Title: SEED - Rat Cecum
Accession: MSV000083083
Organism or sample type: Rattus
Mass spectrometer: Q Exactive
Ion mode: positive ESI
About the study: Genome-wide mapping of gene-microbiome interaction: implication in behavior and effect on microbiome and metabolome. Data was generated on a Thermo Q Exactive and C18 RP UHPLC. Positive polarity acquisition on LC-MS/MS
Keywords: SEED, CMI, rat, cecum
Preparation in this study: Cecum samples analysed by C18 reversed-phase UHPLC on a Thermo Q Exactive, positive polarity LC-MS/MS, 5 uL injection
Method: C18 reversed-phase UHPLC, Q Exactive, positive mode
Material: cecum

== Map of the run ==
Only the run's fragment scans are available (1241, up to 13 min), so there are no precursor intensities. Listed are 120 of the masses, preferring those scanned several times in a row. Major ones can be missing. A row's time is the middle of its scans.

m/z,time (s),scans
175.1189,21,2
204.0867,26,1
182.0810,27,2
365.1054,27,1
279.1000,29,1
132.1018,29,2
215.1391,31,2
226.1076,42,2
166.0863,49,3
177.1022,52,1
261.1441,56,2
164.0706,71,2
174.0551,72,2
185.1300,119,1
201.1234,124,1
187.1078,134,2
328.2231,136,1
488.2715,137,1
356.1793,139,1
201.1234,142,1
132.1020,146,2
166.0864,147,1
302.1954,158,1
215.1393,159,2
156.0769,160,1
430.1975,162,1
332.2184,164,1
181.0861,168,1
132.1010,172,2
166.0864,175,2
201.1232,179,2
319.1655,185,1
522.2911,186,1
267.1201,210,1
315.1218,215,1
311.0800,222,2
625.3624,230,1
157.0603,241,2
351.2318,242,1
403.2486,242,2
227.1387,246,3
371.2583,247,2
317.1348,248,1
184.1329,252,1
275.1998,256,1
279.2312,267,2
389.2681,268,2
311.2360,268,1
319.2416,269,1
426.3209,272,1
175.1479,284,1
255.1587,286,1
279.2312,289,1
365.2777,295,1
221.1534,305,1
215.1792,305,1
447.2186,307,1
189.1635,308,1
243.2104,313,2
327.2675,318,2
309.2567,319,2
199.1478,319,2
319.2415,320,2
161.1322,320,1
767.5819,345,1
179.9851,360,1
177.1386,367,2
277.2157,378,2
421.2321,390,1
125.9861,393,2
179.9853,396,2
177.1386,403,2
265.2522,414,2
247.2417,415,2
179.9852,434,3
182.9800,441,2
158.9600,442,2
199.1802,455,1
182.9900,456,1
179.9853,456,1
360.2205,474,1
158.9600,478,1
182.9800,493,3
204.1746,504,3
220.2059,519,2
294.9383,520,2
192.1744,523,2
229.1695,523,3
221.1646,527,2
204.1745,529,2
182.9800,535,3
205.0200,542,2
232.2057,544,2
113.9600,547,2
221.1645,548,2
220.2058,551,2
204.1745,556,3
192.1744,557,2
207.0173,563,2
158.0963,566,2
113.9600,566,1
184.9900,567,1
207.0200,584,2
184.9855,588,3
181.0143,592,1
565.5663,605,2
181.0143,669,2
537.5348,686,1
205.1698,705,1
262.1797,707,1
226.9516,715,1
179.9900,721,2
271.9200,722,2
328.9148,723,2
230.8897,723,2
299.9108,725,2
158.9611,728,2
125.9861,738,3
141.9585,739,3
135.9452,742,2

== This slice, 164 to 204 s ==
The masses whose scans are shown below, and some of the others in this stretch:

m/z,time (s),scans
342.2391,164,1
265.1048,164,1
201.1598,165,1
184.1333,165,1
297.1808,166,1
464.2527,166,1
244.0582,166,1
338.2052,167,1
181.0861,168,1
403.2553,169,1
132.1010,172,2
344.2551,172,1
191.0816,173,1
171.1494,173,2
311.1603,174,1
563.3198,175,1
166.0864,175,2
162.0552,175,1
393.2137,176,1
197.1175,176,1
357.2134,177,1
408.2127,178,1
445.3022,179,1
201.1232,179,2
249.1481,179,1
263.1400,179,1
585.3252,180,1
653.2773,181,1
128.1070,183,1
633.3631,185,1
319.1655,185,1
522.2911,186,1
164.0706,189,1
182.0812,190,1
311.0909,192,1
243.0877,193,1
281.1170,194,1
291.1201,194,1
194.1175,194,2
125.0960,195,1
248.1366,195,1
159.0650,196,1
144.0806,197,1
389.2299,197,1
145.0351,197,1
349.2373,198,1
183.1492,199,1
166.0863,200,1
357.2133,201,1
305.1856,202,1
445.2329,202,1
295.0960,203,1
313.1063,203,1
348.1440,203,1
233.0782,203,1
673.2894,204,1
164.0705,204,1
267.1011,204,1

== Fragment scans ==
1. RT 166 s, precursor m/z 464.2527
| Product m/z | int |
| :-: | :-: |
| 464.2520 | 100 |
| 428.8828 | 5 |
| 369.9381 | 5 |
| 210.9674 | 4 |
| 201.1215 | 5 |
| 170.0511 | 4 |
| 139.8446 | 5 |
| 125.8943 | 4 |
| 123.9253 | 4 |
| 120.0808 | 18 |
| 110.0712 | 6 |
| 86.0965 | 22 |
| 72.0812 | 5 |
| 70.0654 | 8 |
Likely formula C25H35N3O4 ([M+Na]+, ion C25H35N3NaO4+). Another ion of the same compound would help confirm this.
Peaks: 464.2520 C25H35N3NaO4+ (precursor); 201.1215 C7H18N2NaO3+; 120.0808 C8H10N+; 110.0712 C5H8N3+; 86.0965 C5H12N+; 72.0812 C4H10N+; 70.0654 C4H8N+

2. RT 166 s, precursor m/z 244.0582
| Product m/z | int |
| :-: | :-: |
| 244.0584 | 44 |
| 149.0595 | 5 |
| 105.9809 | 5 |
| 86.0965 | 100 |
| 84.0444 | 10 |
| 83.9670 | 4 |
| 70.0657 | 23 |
Composition C11H11NNaO4+; not identified further. Another ion of the same compound would help confirm this. Much of the strong signal is not assigned to this ion.

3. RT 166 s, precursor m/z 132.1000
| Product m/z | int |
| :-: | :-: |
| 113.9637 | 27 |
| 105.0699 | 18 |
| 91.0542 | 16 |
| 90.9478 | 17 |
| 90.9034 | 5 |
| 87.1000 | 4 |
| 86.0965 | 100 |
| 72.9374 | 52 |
Likely formula C6H13NO2 ([M+H]+, ion C6H14NO2+). Much of the strong signal is not assigned to this ion.

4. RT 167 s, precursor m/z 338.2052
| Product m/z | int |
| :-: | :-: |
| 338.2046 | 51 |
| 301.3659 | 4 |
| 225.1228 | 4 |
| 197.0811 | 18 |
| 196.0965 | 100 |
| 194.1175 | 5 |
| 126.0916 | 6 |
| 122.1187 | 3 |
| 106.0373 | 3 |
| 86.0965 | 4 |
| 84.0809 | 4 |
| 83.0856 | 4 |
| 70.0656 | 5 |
Likely formula C15H29N3O4 ([M+Na]+, ion C15H29N3NaO4+). A better scan would help confirm this.
Peaks: 338.2046 C15H29N3NaO4+ (precursor); 225.1228 C11H17N2O3+; 197.0811 C10H13O4+; 196.0965 C10H14NO3+; 194.1175 C11H16NO2+; 126.0916 C7H12NO+; 86.0965 C5H12N+; 83.0856 C6H11+; 70.0656 C4H8N+

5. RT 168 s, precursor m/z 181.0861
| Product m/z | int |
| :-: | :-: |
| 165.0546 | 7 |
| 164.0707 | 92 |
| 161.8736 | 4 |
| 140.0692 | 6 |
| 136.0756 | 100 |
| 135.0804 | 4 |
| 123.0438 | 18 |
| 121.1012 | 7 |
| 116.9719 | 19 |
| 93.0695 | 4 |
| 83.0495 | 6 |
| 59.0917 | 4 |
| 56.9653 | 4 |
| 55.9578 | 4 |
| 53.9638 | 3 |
Ion formula probably C10H13O3+. A better scan would help confirm this. Much of the strong signal is not assigned to this ion.

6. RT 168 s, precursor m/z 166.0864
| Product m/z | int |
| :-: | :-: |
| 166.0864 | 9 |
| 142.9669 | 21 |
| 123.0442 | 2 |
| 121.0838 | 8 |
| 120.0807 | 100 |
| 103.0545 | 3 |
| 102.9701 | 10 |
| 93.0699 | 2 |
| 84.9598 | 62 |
Tentatively Phenylalanine, NC(Cc1ccccc1)C(=O)O (C9H11NO2, [M+H]+).
Structure candidates for C9H11NO2 [M+H]+, most likely first: Phenylalanine, NC(Cc1ccccc1)C(=O)O 0.53; other 0.47
Peaks: 166.0864 C9H12NO2+ (precursor); 120.0807 C8H10N+ (loss of CH2O2)

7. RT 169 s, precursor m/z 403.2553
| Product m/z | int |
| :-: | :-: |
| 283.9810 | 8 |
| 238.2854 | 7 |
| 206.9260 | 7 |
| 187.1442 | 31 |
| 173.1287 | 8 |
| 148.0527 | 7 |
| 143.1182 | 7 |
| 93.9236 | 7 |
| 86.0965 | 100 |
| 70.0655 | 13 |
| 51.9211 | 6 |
Likely formula C18H34N4O6 ([M+H]+, ion C18H35N4O6+). Class: Polypeptides. A better scan would help confirm this.
Peaks: 187.1442 C9H19N2O2+; 173.1287 C8H17N2O2+; 143.1182 C7H15N2O+; 86.0965 C5H12N+; 70.0655 C4H8N+

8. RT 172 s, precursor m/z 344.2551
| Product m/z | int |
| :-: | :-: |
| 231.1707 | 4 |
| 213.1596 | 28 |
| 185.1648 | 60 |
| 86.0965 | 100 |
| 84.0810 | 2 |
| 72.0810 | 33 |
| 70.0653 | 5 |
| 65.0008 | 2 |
Likely formula C17H33N3O4 ([M+H]+, ion C17H34N3O4+). Class: Polypeptides.
Structure candidates for C17H33N3O4 [M+H]+, most likely first: Val-Ile-Ile, CCC(C)C(NC(=O)C(NC(=O)C(N)C(C)C)C(C)CC)C(=O)O 0.06; Val-Ile-Leu, CCC(C)C(NC(=O)C(N)C(C)C)C(=O)NC(CC(C)C)C(=O)O 0.04; Val-Leu-Ile, CCC(C)C(NC(=O)C(CC(C)C)NC(=O)C(N)C(C)C)C(=O)O 0.03; other 0.87
Peaks: 213.1596 C11H21N2O2+; 185.1648 C10H21N2O+; 86.0965 C5H12N+; 72.0810 C4H10N+; 70.0653 C4H8N+

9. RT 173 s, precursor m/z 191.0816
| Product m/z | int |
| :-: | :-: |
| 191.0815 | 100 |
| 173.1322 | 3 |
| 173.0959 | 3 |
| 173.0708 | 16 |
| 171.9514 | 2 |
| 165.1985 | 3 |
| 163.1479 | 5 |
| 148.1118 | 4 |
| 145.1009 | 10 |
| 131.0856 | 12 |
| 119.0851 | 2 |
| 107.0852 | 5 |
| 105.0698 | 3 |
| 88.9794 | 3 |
Composition C10H11N2O2+; not identified further.

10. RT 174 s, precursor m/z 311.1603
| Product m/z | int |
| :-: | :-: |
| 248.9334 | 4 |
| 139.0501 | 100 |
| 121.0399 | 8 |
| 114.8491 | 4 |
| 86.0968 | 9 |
By mass alone: 139.0501 C6H7N2O2+, 86.0968 C5H12N+. Ranked ion formulas (unconfirmed): C15H23N2O5+ 0.49.

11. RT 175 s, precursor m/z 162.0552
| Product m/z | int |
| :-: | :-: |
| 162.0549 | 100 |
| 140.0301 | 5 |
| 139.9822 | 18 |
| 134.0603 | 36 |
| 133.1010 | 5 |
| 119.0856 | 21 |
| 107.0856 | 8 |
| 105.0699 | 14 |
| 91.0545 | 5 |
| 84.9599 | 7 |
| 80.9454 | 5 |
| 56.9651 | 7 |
Ion formula probably C9H8NO2+. A better scan would help confirm this.

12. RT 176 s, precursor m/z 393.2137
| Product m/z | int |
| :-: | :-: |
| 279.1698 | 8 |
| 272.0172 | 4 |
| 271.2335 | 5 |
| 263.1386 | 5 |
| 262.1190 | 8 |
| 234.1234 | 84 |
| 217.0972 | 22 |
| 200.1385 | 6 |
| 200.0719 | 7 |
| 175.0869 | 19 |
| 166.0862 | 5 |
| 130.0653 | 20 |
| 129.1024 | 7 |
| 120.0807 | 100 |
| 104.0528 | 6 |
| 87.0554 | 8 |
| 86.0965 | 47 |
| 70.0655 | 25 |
[M+H]+ of C19H28N4O5; a weak lead is Asn-Phe-Leu, CC(C)CC(NC(=O)C(Cc1ccccc1)NC(=O)C(N)CC(N)=O)C(=O)O or something close to it. Class: Polypeptides.
Structure candidates for C19H28N4O5 [M+H]+, most likely first: Asn-Phe-Leu, CC(C)CC(NC(=O)C(Cc1ccccc1)NC(=O)C(N)CC(N)=O)C(=O)O 0.32; Asn-Phe-Ile, CCC(C)C(NC(=O)C(Cc1ccccc1)NC(=O)C(N)CC(N)=O)C(=O)O 0.09; other 0.59
Peaks: 279.1698 C15H23N2O3+; 263.1386 C14H19N2O3+; 262.1190 C13H16N3O3+; 234.1234 C12H16N3O2+; 217.0972 C12H13N2O2+; 200.1385 C9H18N3O2+; 175.0869 C10H11N2O+; 166.0862 C9H12NO2+; 130.0653 C9H8N+; 129.1024 C6H13N2O+; 120.0807 C8H10N+; 87.0554 C3H7N2O+; 86.0965 C5H12N+; 70.0655 C4H8N+

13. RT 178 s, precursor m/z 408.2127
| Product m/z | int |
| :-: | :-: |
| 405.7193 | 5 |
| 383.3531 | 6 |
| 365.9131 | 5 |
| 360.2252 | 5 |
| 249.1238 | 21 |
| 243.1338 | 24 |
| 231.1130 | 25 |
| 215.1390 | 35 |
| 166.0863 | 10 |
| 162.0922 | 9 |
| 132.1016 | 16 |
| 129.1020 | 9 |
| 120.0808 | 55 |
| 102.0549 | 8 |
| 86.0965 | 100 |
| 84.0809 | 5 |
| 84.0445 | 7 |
[M+H]+ of C20H29N3O6; a weak lead is Ile-Glu-Phe, CCC(C)C(N)C(=O)NC(CCC(=O)O)C(=O)NC(Cc1ccccc1)C(=O)O or something close to it.
Structure candidates for C20H29N3O6 [M+H]+, most likely first: Ile-Glu-Phe, CCC(C)C(N)C(=O)NC(CCC(=O)O)C(=O)NC(Cc1ccccc1)C(=O)O 0.34; Leu-Glu-Phe, CC(C)CC(N)C(=O)NC(CCC(=O)O)C(=O)NC(Cc1ccccc1)C(=O)O 0.09; Glu-Ile-Phe, CCC(C)C(NC(=O)C(N)CCC(=O)O)C(=O)NC(Cc1ccccc1)C(=O)O 0.04; other 0.53
Peaks: 249.1238 C13H17N2O3+; 243.1338 C11H19N2O4+; 231.1130 C13H15N2O2+; 215.1390 C10H19N2O3+; 166.0863 C9H12NO2+; 162.0922 C10H12NO+; 132.1016 C6H14NO2+; 129.1020 C6H13N2O+; 120.0808 C8H10N+; 102.0549 C4H8NO2+; 86.0965 C5H12N+; 84.0809 C5H10N+; 84.0445 C4H6NO+

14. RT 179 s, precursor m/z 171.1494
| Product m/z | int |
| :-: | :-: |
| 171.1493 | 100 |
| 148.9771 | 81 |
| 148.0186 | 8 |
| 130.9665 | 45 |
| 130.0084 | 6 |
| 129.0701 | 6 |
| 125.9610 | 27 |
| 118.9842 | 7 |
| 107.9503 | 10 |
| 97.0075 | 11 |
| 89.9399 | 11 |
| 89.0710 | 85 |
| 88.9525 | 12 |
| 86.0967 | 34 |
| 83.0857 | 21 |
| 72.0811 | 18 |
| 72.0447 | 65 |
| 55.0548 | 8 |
Tentatively 3-Cyclohexyl-1,1-dimethylurea, CN(C)C(=O)NC1CCCCC1 (C9H18N2O, [M+H]+).
Structure candidates for C9H18N2O [M+H]+, most likely first: 3-Cyclohexyl-1,1-dimethylurea, CN(C)C(=O)NC1CCCCC1 0.59; other 0.41
Peaks: 171.1493 C9H19N2O+ (precursor); 89.0710 C3H9N2O+ (loss of C6H10); 86.0967 C5H12N+ (loss of C4H7NO); 83.0857 C6H11+ (loss of C3H8N2O); 72.0811 C4H10N+ (loss of C5H9NO); 72.0447 C3H6NO+ (loss of C6H13N); 55.0548 C4H7+

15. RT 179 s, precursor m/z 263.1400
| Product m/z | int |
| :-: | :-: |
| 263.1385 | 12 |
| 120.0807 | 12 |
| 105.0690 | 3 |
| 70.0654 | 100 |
[M+H]+ of C14H18N2O3; a weak lead is Prolylyphenylalanine, O=C(O)C(Cc1ccccc1)NC(=O)C1CCCN1 or something close to it. Class: Carboxylic acids and derivatives. A better scan would help confirm this.
Peaks: 263.1385 C14H19N2O3+ (precursor); 120.0807 C8H10N+; 70.0654 C4H8N+

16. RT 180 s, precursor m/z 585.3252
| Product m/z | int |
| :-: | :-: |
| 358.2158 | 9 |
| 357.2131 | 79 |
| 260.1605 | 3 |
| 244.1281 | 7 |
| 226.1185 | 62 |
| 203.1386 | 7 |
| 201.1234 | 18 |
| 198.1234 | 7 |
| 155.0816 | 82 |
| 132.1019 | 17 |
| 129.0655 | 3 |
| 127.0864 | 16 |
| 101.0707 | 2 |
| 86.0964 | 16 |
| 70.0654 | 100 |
Likely formula C26H44N6O9 ([M+H]+, ion C26H45N6O9+). Class: Polypeptides.
Peaks: 244.1281 C10H18N3O4+; 226.1185 C10H16N3O3+; 203.1386 C9H19N2O3+; 201.1234 C9H17N2O3+; 198.1234 C9H16N3O2+; 155.0816 C7H11N2O2+; 132.1019 C6H14NO2+; 127.0864 C6H11N2O+; 86.0964 C5H12N+; 70.0654 C4H8N+

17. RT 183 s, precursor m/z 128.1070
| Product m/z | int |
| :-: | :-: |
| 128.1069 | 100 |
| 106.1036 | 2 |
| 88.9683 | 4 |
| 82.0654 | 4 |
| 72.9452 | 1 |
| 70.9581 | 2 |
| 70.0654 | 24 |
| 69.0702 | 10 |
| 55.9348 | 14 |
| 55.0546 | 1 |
Ion formula probably C7H14NO+.
Peaks: 128.1069 C7H14NO+ (precursor); 82.0654 C5H8N+ (loss of C2H6O); 70.0654 C4H8N+ (loss of C3H6O); 69.0702 C5H9+ (loss of C2H5NO); 55.0546 C4H7+ (loss of C3H7NO)

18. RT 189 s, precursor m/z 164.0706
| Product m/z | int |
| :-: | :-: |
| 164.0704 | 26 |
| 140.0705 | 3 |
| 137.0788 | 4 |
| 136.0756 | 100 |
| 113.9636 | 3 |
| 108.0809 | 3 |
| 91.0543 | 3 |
Composition C9H10NO2+; not identified further. A better scan would help confirm this.
Peaks: 164.0704 C9H10NO2+ (precursor); 136.0756 C8H10NO+ (loss of CO)

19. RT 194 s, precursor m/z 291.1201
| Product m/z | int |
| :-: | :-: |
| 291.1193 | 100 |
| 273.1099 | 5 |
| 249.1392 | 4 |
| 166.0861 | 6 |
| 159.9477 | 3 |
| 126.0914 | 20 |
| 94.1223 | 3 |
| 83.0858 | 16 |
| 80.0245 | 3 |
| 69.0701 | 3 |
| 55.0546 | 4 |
Ion formula probably C14H20NaO5+. A better scan would help confirm this.

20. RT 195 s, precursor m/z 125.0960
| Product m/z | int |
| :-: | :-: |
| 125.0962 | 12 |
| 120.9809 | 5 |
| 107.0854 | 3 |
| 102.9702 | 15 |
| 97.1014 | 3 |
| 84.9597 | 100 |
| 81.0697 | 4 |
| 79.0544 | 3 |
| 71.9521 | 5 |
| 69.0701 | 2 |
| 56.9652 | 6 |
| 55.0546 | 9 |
Likely formula C8H12O ([M+H]+, ion C8H13O+). Much of the strong signal is not assigned to this ion.

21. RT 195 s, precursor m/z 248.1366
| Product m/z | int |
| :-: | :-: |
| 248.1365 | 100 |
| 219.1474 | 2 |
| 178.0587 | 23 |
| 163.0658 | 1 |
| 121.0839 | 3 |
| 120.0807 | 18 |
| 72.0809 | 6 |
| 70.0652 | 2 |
By mass alone: 120.0807 C8H10N+, 72.0809 C4H10N+, 70.0652 C4H8N+. Commonly read as 120.0807 (phenylalanine immonium), though other structures fit.

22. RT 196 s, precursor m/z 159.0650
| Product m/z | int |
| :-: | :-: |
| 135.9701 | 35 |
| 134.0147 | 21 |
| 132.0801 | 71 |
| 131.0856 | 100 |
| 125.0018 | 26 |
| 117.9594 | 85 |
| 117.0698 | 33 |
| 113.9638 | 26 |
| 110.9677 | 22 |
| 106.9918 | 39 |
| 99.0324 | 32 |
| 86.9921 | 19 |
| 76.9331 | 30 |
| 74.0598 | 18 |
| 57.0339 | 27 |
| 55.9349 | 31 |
Ion formula probably C7H11O4+. A better scan would help confirm this.

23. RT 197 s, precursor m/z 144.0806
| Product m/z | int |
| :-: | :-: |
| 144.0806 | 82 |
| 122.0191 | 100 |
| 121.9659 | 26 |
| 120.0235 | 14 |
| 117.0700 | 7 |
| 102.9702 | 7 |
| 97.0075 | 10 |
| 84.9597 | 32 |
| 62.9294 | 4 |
Composition C10H10N+; not identified further. May be an in-source fragment. Much of the strong signal is not assigned to this ion.

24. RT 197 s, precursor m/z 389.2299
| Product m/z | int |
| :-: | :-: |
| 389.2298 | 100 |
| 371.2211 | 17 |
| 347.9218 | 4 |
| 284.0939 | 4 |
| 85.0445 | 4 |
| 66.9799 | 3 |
Ion formula probably C21H34NaO5+.

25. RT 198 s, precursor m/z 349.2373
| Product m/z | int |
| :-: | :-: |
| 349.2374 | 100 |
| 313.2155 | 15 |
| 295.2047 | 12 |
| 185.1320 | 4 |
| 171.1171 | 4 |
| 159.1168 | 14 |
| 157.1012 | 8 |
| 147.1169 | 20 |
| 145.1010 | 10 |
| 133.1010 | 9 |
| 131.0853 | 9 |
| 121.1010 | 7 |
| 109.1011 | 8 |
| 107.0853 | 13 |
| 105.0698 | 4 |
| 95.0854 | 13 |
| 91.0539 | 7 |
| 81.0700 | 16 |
[M+H]+ of C21H32O4; a weak lead is Alfadolone, CC12CC(=O)C3C(CCC4CC(O)CCC43C)C1CCC2C(=O)CO or something close to it.
Structure candidates for C21H32O4 [M+H]+, most likely first: Alfadolone, CC12CC(=O)C3C(CCC4CC(O)CCC43C)C1CCC2C(=O)CO 0.44; CC(=O)C1(O)CCC2C3CCC4CC(O)CCC4(C)C3C(=O)CC21C 0.20; CC(=O)C1CCC2C3CCC4CC(O)C(O)CC4(C)C3C(=O)CC12C 0.07; other 0.29
Peaks: 349.2374 C21H33O4+ (precursor); 313.2155 C21H29O2+ (loss of 2 H2O); 295.2047 C21H27O+ (loss of 3 H2O); 185.1320 C14H17+; 171.1171 C13H15+; 159.1168 C12H15+; 157.1012 C12H13+; 147.1169 C11H15+; 145.1010 C11H13+; 133.1010 C10H13+; 131.0853 C10H11+; 121.1010 C9H13+; 109.1011 C8H13+; 107.0853 C8H11+; 105.0698 C8H9+; 95.0854 C7H11+; 91.0539 C7H7+; 81.0700 C6H9+

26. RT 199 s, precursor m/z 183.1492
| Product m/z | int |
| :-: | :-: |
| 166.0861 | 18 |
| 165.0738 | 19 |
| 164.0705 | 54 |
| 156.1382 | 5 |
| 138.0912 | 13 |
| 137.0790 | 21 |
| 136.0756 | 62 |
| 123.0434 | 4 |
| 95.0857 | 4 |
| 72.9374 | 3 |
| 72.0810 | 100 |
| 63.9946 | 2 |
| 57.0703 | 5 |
Composition C10H19N2O+; not identified further. Much of the strong signal is not assigned to this ion.

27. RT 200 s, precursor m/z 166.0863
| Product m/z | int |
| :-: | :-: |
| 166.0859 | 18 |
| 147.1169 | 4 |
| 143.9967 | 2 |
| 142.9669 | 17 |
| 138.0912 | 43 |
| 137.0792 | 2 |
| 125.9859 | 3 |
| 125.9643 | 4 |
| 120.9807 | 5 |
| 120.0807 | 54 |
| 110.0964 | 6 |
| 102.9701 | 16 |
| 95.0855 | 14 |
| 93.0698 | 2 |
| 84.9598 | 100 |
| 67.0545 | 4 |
Composition C9H12NO2+; not identified further. Much of the strong signal is not assigned to this ion.

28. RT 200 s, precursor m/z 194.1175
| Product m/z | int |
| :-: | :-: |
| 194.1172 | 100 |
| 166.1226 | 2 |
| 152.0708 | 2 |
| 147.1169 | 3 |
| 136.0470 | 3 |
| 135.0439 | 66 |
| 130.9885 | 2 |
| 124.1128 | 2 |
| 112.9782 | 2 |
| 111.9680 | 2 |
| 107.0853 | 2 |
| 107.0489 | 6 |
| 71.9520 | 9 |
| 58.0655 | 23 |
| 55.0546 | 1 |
Tentatively (4-carboxyphenyl)methyl-trimethylazanium, C[N+](C)(C)Cc1ccc(C(=O)O)cc1 (C11H16NO2, [M]+).
Structure candidates for C11H16NO2 [M]+, most likely first: (4-carboxyphenyl)methyl-trimethylazanium, C[N+](C)(C)Cc1ccc(C(=O)O)cc1 0.56; (3-carboxyphenyl)methyl-trimethylazanium, C[N+](C)(C)Cc1cccc(C(=O)O)c1 0.06; other 0.38
Peaks: 194.1172 C11H16NO2+ (precursor); 135.0439 C8H7O2+ (loss of C3H9N); 107.0489 C7H7O+ (loss of C4H9NO); 58.0655 C3H8N+

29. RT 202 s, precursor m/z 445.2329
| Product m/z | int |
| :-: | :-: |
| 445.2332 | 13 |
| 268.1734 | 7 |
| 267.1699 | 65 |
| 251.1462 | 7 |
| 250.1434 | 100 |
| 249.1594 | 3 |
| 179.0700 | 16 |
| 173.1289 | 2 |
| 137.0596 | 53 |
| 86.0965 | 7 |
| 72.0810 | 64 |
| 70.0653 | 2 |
Tentatively JBIR-94, COc1cc(CCC(=O)NCCCCNC(=O)CCc2ccc(O)c(OC)c2)ccc1O (C24H32N2O6, [M+H]+). Class: Phenols.
Structure candidates for C24H32N2O6 [M+H]+, most likely first: JBIR-94, COc1cc(CCC(=O)NCCCCNC(=O)CCc2ccc(O)c(OC)c2)ccc1O 0.70; other 0.30
Peaks: 445.2332 C24H33N2O6+ (precursor); 267.1699 C14H23N2O3+; 250.1434 C14H20NO3+; 179.0700 C10H11O3+; 137.0596 C8H9O2+; 86.0965 C5H12N+; 72.0810 C4H10N+

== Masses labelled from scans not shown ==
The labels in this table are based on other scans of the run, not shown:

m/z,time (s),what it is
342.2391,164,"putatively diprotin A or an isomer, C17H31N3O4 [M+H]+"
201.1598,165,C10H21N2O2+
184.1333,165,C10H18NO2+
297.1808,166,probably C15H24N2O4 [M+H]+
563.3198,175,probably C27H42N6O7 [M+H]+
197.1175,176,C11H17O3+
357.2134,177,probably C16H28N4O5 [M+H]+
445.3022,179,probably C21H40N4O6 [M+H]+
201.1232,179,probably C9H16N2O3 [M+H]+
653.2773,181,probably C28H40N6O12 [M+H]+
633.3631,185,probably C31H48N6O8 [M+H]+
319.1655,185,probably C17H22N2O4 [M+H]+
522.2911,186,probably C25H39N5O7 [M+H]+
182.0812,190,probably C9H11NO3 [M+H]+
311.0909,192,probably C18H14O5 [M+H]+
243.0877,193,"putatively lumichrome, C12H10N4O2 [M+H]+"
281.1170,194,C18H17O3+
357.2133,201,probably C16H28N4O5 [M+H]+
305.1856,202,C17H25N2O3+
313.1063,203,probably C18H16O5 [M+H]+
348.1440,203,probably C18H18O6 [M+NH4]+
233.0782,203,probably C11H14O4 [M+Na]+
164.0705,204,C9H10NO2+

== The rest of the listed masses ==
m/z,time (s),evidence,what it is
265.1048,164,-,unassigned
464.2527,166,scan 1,probably C25H35N3O4 [M+Na]+
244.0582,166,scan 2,probably C11H11NNaO4+ (the spectrum may be mixed)
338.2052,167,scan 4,probably C15H29N3O4 [M+Na]+
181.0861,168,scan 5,tentatively C10H13O3+ (the spectrum may be mixed)
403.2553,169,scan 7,probably C18H34N4O6 [M+H]+
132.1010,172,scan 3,probably C6H13NO2 [M+H]+ (the spectrum may be mixed)
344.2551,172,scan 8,probably C17H33N3O4 [M+H]+
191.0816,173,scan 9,probably C10H11N2O2+
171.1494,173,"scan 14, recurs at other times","tentatively 3-Cyclohexyl-1,1-dimethylurea, C9H18N2O [M+H]+ (perhaps background, or a peak's tail)"
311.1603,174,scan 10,unassigned
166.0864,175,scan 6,"tentatively Phenylalanine, C9H11NO2 [M+H]+"
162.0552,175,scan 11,tentatively C9H8NO2+
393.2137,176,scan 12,"tentatively Asn-Phe-Leu or an isomer, C19H28N4O5 [M+H]+"
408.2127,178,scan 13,"tentatively Ile-Glu-Phe or an isomer, C20H29N3O6 [M+H]+"
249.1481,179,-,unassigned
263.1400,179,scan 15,"tentatively Prolylyphenylalanine or an isomer, C14H18N2O3 [M+H]+"
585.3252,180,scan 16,probably C26H44N6O9 [M+H]+
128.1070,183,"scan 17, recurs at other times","tentatively C7H14NO+ (perhaps background, or a peak's tail)"
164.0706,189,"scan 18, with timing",probably [M+H-H2O]+ of the molecule that gives 182.0812 (C9H11NO3)
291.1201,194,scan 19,tentatively C14H20NaO5+
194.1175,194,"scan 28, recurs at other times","tentatively (4-carboxyphenyl)methyl-trimethylazanium, C11H16NO2 [M]+, usually a lab contaminant (perhaps background, or a peak's tail)"
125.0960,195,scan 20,probably C8H12O [M+H]+ (the spectrum may be mixed)
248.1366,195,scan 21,unassigned
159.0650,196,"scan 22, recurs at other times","tentatively C7H11O4+ (perhaps background, or a peak's tail)"
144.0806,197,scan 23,probably C10H10N+ (the spectrum may be mixed)
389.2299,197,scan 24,tentatively C21H34NaO5+
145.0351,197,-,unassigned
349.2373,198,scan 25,"tentatively Alfadolone or an isomer, C21H32O4 [M+H]+"
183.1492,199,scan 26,probably C10H19N2O+ (the spectrum may be mixed)
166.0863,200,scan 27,probably C9H12NO2+ (the spectrum may be mixed)
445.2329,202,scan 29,"tentatively JBIR-94, C24H32N2O6 [M+H]+"
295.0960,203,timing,probably [M+H-H2O]+ of the molecule that gives 313.1063 (C18H16O5)
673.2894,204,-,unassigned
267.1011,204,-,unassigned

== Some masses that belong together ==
- At 190 s, 2 masses probably come from one molecule, C9H11NO3: 182.0812 [M+H]+ and 164.0706 [M+H-H2O]+.
- At 203 s, 2 masses probably come from one molecule, C18H16O5: 313.1063 [M+H]+ and 295.0960 [M+H-H2O]+.